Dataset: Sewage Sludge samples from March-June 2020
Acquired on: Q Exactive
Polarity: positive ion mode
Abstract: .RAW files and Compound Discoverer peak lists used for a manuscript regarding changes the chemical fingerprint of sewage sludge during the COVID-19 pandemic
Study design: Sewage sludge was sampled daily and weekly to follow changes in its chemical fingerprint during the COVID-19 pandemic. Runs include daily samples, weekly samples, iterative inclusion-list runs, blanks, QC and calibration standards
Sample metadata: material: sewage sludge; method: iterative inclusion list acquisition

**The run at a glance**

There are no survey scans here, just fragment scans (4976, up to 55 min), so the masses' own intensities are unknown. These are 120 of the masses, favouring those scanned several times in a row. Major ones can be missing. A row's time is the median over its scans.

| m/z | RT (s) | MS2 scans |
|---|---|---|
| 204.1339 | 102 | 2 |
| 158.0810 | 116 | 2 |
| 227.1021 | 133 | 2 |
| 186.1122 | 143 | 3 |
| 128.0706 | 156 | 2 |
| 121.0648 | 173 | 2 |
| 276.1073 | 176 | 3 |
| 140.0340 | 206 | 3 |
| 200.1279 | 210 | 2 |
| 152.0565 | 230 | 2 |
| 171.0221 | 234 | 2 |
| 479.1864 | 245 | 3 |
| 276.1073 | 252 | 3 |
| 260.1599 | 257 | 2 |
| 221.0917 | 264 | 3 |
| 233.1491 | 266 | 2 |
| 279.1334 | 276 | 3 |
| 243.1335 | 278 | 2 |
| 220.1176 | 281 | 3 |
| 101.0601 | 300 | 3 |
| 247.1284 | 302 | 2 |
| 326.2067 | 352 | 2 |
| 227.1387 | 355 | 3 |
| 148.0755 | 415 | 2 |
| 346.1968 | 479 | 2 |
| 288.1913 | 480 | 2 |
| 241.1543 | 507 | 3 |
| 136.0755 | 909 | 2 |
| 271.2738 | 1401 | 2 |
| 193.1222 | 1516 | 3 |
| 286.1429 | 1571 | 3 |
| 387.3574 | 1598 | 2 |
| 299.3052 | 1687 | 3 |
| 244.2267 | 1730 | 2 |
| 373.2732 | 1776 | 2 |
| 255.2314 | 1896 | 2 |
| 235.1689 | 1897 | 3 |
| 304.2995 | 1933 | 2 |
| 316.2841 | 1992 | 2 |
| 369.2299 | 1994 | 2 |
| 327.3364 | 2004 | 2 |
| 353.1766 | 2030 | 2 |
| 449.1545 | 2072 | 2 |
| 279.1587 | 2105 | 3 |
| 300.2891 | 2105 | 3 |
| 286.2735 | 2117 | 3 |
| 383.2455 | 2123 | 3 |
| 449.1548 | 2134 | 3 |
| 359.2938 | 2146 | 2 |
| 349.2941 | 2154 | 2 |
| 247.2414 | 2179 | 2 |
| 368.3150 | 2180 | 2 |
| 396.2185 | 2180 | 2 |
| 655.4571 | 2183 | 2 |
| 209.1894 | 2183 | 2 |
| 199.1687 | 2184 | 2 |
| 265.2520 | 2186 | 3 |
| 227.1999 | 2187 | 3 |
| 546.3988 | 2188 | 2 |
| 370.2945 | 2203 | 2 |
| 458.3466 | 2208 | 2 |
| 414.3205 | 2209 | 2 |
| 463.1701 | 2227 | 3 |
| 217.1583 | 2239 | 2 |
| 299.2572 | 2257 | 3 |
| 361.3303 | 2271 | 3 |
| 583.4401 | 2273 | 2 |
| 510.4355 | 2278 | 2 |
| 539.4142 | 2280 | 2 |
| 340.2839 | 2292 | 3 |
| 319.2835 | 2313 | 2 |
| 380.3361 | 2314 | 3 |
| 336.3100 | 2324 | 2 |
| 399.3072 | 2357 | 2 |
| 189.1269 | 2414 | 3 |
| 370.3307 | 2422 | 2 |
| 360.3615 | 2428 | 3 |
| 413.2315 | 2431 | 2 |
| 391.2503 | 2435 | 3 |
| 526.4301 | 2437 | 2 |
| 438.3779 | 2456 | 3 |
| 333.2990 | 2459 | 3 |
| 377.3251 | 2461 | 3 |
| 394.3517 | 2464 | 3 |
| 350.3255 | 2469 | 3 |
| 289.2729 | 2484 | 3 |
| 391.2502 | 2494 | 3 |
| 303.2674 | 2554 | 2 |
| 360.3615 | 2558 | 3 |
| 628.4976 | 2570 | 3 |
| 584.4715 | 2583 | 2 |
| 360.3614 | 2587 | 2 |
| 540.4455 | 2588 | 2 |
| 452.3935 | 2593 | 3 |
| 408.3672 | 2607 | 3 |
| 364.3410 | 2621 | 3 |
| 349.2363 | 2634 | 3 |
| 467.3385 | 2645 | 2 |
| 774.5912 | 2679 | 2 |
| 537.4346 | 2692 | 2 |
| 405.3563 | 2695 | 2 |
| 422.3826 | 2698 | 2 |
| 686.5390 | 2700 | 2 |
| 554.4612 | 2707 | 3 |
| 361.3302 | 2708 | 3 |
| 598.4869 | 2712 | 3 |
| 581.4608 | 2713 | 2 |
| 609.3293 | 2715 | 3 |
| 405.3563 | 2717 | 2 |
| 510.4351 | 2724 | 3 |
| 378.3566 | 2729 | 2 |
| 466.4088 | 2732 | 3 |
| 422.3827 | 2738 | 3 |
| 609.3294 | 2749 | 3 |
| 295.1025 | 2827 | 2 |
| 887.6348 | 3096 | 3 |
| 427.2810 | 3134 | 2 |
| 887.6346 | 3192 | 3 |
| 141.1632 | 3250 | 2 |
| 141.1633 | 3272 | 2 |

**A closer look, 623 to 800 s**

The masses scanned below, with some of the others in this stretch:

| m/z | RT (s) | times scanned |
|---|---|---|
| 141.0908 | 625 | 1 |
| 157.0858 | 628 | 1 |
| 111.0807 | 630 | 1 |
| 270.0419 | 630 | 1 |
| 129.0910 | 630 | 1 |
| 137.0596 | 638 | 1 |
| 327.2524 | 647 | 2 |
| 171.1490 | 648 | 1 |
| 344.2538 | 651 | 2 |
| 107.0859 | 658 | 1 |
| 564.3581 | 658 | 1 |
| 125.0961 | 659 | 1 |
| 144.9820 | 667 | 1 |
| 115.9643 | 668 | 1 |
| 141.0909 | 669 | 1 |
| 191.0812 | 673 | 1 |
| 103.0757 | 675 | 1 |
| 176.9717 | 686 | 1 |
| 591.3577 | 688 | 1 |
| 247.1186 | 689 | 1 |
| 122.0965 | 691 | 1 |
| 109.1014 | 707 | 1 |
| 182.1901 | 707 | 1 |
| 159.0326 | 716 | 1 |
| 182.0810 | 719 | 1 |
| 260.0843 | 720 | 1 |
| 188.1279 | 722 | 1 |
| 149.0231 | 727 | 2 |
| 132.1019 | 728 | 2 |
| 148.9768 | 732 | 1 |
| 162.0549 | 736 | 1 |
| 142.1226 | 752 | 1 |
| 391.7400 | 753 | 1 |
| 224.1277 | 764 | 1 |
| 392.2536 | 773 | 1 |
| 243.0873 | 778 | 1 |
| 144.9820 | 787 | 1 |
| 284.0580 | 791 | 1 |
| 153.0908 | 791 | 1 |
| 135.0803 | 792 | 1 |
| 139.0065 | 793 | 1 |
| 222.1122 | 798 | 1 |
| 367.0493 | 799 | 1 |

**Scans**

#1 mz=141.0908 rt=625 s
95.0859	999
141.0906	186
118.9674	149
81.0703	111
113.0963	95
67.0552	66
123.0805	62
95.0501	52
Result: Composition C8H13O2+; not identified further. Estimated probability 1.00.
Peak assignments:
  141.0906: precursor
  123.0805: C8H11O+ (loss of H2O)
  113.0963: C7H13O+ (loss of CO)
  95.0859: C7H11+ (loss of CH2O2)
  95.0501: C6H7O+ (loss of C2H6O)
  81.0703: C6H9+ (loss of C2H4O2)
  67.0552: C5H7+ (loss of C3H6O2)

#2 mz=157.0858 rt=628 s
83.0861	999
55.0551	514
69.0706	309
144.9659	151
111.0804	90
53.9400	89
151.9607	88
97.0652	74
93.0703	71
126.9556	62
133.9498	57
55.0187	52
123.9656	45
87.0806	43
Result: Composition C8H13O3+; not identified further. Estimated probability 1.00.
Peak assignments:
  111.0804: C7H11O+ (loss of CH2O2)
  97.0652: C6H9O+ (loss of C2H4O2)
  93.0703: C7H9+ (loss of CH2O2 + H2O)
  87.0806: C5H11O+ (loss of C3H2O2)
  83.0861: C6H11+ (loss of C2H2O3)
  69.0706: C5H9+ (loss of C3H4O3)
  55.0551: C4H7+
  55.0187: C3H3O+

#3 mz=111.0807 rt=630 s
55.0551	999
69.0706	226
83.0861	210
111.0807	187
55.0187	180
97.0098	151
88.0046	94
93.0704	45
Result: Composition C7H11O+; not identified further. Estimated probability 1.00.
Candidates for C7H12O2 [M+H-H2O]+, with the chance of each:
  2-heptenoic acid, CCCCC=CC(=O)O (13%)
  5-propyloxolan-2-one, CCCC1CCC(=O)O1 (6%)
  something else (81%)
Peak assignments:
  111.0807: precursor
  93.0704: C7H9+ (loss of H2O)
  83.0861: C6H11+ (loss of CO)
  69.0706: C5H9+ (loss of C2H2O)
  55.0551: C4H7+ (loss of C3H4O)
  55.0187: C3H3O+ (loss of C4H8)

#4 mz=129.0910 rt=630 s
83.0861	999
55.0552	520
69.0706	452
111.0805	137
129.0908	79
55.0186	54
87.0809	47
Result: Ion C7H13O2+, likely [M+H]+ of C7H12O2; structure open. Estimated probability 0.94.
Candidates for C7H12O2 [M+H]+, with the chance of each:
  CCC1CCCC(=O)O1 (4%)
  4-butan-2-yloxetan-2-one, CCC(C)C1CC(=O)O1 (4%)
  CC1CCC(=O)OC1C (4%)
  something else (88%)
Peak assignments:
  129.0908: precursor
  111.0805: C7H11O+ (loss of H2O)
  87.0809: C5H11O+ (loss of C2H2O)
  83.0861: C6H11+ (loss of CH2O2)
  69.0706: C5H9+ (loss of C2H4O2)
  55.0552: C4H7+ (loss of C3H6O2)
  55.0186: C3H3O+ (loss of C4H10O)

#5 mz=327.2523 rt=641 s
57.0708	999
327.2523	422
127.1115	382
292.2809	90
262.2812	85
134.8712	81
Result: Composition C19H35O4+; not identified further. Estimated probability 0.97.
Peak assignments:
  327.2523: precursor
  127.1115: C8H15O+
  57.0708: C4H9+

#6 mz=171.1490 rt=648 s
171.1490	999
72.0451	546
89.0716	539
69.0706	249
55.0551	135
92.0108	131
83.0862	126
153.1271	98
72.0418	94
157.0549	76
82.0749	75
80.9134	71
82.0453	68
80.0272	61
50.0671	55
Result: Ion C9H19N2O+, likely [M+H]+ of C9H18N2O; structure open. Estimated probability 0.96.
Peak assignments:
  171.1490: precursor
  89.0716: C3H9N2O+ (loss of C6H10)
  83.0862: C6H11+ (loss of C3H8N2O)
  72.0451: C3H6NO+ (loss of C6H13N)
  69.0706: C5H9+
  55.0551: C4H7+

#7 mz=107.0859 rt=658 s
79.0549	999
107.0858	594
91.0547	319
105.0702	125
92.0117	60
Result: Composition C8H11+; not identified further. Estimated probability 1.00.
Peak assignments:
  107.0858: precursor
  91.0547: C7H7+ (loss of CH4)
  79.0549: C6H7+ (loss of C2H4)

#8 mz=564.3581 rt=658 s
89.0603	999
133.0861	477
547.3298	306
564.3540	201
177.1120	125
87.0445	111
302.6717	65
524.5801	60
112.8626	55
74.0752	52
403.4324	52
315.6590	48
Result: dodecaethylene glycol, OCCOCCOCCOCCOCCOCCOCCOCCOCCOCCOCCOCCO; C24H50O13, [M+NH4]+. No standard was run. Estimated probability 0.95.
Candidates for C24H50O13 [M+NH4]+, with the chance of each:
  dodecaethylene glycol, OCCOCCOCCOCCOCCOCCOCCOCCOCCOCCOCCOCCO (95%)
  something else (5%)
Peak assignments:
  564.3540: precursor
  177.1120: C8H17O4+
  133.0861: C6H13O3+
  89.0603: C4H9O2+
  87.0445: C4H7O2+

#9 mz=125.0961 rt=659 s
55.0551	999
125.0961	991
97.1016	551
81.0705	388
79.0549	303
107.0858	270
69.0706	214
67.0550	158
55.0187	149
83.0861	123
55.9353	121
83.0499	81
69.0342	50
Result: Ion C8H13O+, likely [M+H]+ of C8H12O; structure open. Estimated probability 0.78.
Peak assignments:
  125.0961: precursor
  107.0858: C8H11+ (loss of H2O)
  97.1016: C7H13+ (loss of CO)
  83.0861: C6H11+ (loss of C2H2O)
  83.0499: C5H7O+ (loss of C3H6)
  81.0705: C6H9+ (loss of C2H4O)
  79.0549: C6H7+ (loss of C2H6O)
  69.0706: C5H9+ (loss of C3H4O)
  69.0342: C4H5O+ (loss of C4H8)
  67.0550: C5H7+ (loss of C3H6O)
  55.0551: C4H7+ (loss of C4H6O)
  55.0187: C3H3O+ (loss of C5H10)

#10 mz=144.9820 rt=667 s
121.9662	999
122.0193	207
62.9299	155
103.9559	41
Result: Likely inorganic or metal-containing ion. Estimated probability 0.80.

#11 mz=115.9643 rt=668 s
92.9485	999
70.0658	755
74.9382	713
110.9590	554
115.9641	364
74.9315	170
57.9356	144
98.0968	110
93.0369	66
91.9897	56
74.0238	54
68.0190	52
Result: Likely inorganic or metal-containing ion. Estimated probability 0.80.

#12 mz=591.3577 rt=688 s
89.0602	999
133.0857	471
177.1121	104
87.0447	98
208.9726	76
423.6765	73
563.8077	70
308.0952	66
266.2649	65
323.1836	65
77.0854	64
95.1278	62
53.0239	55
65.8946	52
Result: Best ion formula, uncertain: C26H55O14+. Another ion of the same compound would help confirm this. Estimated probability 0.64.
Peak assignments:
  177.1121: C8H17O4+
  133.0857: C6H13O3+
  89.0602: C4H9O2+
  87.0447: C4H7O2+

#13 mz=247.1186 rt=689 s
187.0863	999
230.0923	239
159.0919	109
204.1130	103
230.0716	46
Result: Ion C12H15N4O2+, likely [M+H]+ of C12H14N4O2; structure open. Estimated probability 0.99.
Peak assignments:
  230.0923: C12H12N3O2+ (loss of NH3)
  204.1130: C11H14N3O+ (loss of HNCO)
  187.0863: C11H11N2O+ (loss of CH4N2O)
  159.0919: C10H11N2+ (loss of C2H4N2O2)

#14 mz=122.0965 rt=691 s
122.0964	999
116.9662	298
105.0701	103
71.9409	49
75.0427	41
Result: Best ion formula, uncertain: C8H12N+.

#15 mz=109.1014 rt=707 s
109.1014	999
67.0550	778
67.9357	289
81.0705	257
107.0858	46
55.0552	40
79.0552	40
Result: Composition C8H13+; not identified further. Estimated probability 1.00.
Peak assignments:
  109.1014: precursor
  81.0705: C6H9+ (loss of C2H4)
  79.0552: C6H7+ (loss of C2H6)
  67.0550: C5H7+ (loss of C3H6)
  55.0552: C4H7+ (loss of C4H6)

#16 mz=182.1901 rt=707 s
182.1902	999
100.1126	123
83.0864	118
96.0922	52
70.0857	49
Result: Composition C12H24N+; not identified further. Estimated probability 1.00.
Peak assignments:
  182.1902: precursor
  100.1126: C6H14N+ (loss of C6H10)
  83.0864: C6H11+ (loss of C6H13N)

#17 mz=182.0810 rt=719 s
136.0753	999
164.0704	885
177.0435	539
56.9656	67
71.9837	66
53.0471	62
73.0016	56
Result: Ion C9H12NO3+, likely [M+H]+ of C9H11NO3; structure open. Estimated probability 0.83.
Candidates for C9H11NO3 [M+H]+, with the chance of each:
  Tyrosine, NC(Cc1ccc(O)cc1)C(=O)O (13%)
  something else (87%)
Peak assignments:
  164.0704: C9H10NO2+ (loss of H2O)
  136.0753: C8H10NO+ (loss of CH2O2)

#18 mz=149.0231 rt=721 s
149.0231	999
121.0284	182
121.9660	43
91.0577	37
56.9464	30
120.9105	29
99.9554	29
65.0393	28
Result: Composition C8H5O3+; not identified further. Estimated probability 0.98.
Peak assignments:
  149.0231: precursor
  121.0284: C7H5O2+ (loss of CO)
  65.0393: C5H5+ (loss of C3O3)

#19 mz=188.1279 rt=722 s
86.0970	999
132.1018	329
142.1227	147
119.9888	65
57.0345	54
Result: Ion C9H18NO3+, likely [M+H]+ of C9H17NO3; structure open. Estimated probability 0.98. Likely class: Carboxylic acids and derivatives.
Candidates for C9H17NO3 [M+H]+, with the chance of each:
  4-methyl-2-(propanoylamino)pentanoic acid, CCC(=O)NC(CC(C)C)C(=O)O (22%)
  something else (78%)
Peak assignments:
  142.1227: C8H16NO+ (loss of CH2O2)
  132.1018: C6H14NO2+ (loss of C3H4O)
  86.0970: C5H12N+
  57.0345: C3H5O+

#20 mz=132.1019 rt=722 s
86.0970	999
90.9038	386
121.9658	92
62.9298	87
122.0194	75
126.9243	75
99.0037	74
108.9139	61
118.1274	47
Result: Ion C6H14NO2+, likely [M+H]+ of C6H13NO2; structure open. Estimated probability 1.00.
Candidates for C6H13NO2 [M+H]+, with the chance of each:
  Leucine, CC(C)CC(N)C(=O)O (28%)
  Isoleucine, CCC(C)C(N)C(=O)O (10%)
  something else (62%)
Peak assignments:
  86.0970: C5H12N+ (loss of CH2O2)

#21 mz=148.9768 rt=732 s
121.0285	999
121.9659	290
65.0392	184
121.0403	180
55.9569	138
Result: Losses from the precursor: HCN to 121.9659.

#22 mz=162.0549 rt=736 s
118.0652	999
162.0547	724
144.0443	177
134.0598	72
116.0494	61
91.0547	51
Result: [M+H]+ of Indole-3-carboxylic acid (C9H7NO2); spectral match. C(=O)(O)c1c[nH]c2ccccc12.
Peak assignments:
  162.0547: precursor
  144.0443: C9H6NO+ (loss of H2O)
  134.0598: C8H8NO+ (loss of CO)
  118.0652: C8H8N+ (loss of CO2)
  116.0494: C8H6N+ (loss of CH2O2)
  91.0547: C7H7+ (loss of C2HNO2)

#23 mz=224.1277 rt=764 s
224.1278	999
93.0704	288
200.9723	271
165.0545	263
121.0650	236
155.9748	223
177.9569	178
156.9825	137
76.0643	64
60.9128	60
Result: Best ion formula, uncertain: C12H18NO3+.

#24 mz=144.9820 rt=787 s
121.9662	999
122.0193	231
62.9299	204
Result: Likely inorganic or metal-containing ion. Estimated probability 0.80.

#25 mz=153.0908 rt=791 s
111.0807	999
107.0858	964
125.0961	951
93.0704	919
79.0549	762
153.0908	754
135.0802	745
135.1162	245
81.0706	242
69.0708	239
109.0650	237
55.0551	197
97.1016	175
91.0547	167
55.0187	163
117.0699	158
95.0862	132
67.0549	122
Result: Composition C9H13O2+; not identified further. Estimated probability 1.00.
Peak assignments:
  153.0908: precursor
  135.0802: C9H11O+ (loss of H2O)
  125.0961: C8H13O+ (loss of CO)
  117.0699: C9H9+ (loss of 2 H2O)
  111.0807: C7H11O+ (loss of C2H2O)
  109.0650: C7H9O+ (loss of C2H4O)
  107.0858: C8H11+ (loss of CH2O2)
  97.1016: C7H13+ (loss of C2O2)
  95.0862: C7H11+ (loss of C2H2O2)
  93.0704: C7H9+ (loss of C2H4O2)
  91.0547: C7H7+ (loss of C2H6O2)
  81.0706: C6H9+ (loss of C3H4O2)
  79.0549: C6H7+ (loss of C3H6O2)
  69.0708: C5H9+ (loss of C4H4O2)
  67.0549: C5H7+ (loss of C4H6O2)
  55.0551: C4H7+ (loss of C5H6O2)
  55.0187: C3H3O+ (loss of C6H10O)

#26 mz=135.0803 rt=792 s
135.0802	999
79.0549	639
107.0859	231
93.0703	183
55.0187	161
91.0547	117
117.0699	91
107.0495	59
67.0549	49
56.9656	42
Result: Composition C9H11O+; not identified further. Estimated probability 1.00.
Peak assignments:
  135.0802: precursor
  117.0699: C9H9+ (loss of H2O)
  107.0859: C8H11+ (loss of CO)
  107.0495: C7H7O+ (loss of C2H4)
  93.0703: C7H9+ (loss of C2H2O)
  91.0547: C7H7+ (loss of C2H4O)
  79.0549: C6H7+ (loss of C3H4O)
  67.0549: C5H7+ (loss of C4H4O)
  55.0187: C3H3O+ (loss of C6H8)

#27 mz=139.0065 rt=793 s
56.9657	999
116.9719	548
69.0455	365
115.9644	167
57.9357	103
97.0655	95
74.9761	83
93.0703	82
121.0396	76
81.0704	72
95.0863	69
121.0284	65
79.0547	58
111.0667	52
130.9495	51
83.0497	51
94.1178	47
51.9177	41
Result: Likely inorganic or metal-containing ion. Estimated probability 0.80.

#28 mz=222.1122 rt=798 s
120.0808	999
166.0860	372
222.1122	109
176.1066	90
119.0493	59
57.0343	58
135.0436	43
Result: [M+H]+ of C12H15NO3; best candidate, uncertain: 3-phenyl-2-(propanoylamino)propanoic acid, CCC(=O)NC(Cc1ccccc1)C(=O)O. Estimated probability 0.53.
Candidates for C12H15NO3 [M+H]+, with the chance of each:
  3-phenyl-2-(propanoylamino)propanoic acid, CCC(=O)NC(Cc1ccccc1)C(=O)O (53%)
  something else (47%)
Peak assignments:
  222.1122: precursor
  176.1066: C11H14NO+ (loss of CH2O2)
  166.0860: C9H12NO2+ (loss of C3H4O)
  135.0436: C8H7O2+ (loss of C4H9NO)
  120.0808: C8H10N+
  119.0493: C8H7O+
  57.0343: C3H5O+

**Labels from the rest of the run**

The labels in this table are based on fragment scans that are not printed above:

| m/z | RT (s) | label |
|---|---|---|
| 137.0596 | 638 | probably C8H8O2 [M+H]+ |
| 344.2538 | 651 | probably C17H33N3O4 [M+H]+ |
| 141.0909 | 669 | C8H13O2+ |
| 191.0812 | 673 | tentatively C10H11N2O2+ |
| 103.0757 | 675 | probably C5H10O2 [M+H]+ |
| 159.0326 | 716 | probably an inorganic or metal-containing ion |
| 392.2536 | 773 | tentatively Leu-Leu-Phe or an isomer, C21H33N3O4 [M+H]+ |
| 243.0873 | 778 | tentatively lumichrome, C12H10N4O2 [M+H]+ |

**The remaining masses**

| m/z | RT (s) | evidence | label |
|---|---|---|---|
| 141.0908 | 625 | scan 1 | C8H13O2+ |
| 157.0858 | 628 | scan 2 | C8H13O3+ |
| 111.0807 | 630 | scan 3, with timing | probably [M+H-H2O]+ of the molecule that gives 129.0910 (C7H12O2) |
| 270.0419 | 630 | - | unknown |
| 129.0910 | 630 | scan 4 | probably C7H12O2 [M+H]+ |
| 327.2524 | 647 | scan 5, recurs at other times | C19H35O4+ (perhaps background, or a peak's tail) |
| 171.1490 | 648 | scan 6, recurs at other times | probably C9H18N2O [M+H]+ (perhaps background, or a peak's tail) |
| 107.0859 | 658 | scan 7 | C8H11+ |
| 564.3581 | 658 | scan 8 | dodecaethylene glycol, C24H50O13 [M+NH4]+, usually a lab contaminant |
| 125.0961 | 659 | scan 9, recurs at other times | probably C8H12O [M+H]+ (perhaps background, or a peak's tail) |
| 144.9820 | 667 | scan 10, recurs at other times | probably an inorganic or metal-containing ion (perhaps background, or a peak's tail) |
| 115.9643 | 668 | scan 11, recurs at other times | probably an inorganic or metal-containing ion (perhaps background, or a peak's tail) |
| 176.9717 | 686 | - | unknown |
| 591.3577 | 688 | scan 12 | tentatively C26H55O14+ |
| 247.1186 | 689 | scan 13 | probably C12H14N4O2 [M+H]+ |
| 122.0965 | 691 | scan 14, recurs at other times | tentatively C8H12N+ (perhaps background, or a peak's tail) |
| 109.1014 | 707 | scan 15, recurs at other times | C8H13+ (perhaps background, or a peak's tail) |
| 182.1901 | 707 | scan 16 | C12H24N+ |
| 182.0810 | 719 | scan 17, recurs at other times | probably C9H11NO3 [M+H]+ (perhaps background, or a peak's tail) |
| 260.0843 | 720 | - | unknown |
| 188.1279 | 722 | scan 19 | probably C9H17NO3 [M+H]+ |
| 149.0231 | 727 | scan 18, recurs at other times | C8H5O3+ (perhaps background, or a peak's tail) |
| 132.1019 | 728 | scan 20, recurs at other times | probably C6H13NO2 [M+H]+ (perhaps background, or a peak's tail) |
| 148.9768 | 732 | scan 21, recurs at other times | unknown (perhaps background, or a peak's tail) |
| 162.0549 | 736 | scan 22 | putatively Indole-3-carboxylic acid, C9H7NO2 [M+H]+ |
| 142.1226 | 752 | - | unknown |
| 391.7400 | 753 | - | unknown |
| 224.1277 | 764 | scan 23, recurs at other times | tentatively C12H18NO3+ (perhaps background, or a peak's tail) |
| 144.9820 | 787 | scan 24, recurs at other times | probably an inorganic or metal-containing ion (perhaps background, or a peak's tail) |
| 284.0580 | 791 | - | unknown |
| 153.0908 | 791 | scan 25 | C9H13O2+ |
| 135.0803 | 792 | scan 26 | C9H11O+ |
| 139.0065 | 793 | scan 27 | probably an inorganic or metal-containing ion |
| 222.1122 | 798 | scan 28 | tentatively 3-phenyl-2-(propanoylamino)propanoic acid, C12H15NO3 [M+H]+ |
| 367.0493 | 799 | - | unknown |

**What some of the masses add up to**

- At 630 s, 2 masses probably come from one molecule, C7H12O2: 129.0910 [M+H]+ and 111.0807 [M+H-H2O]+.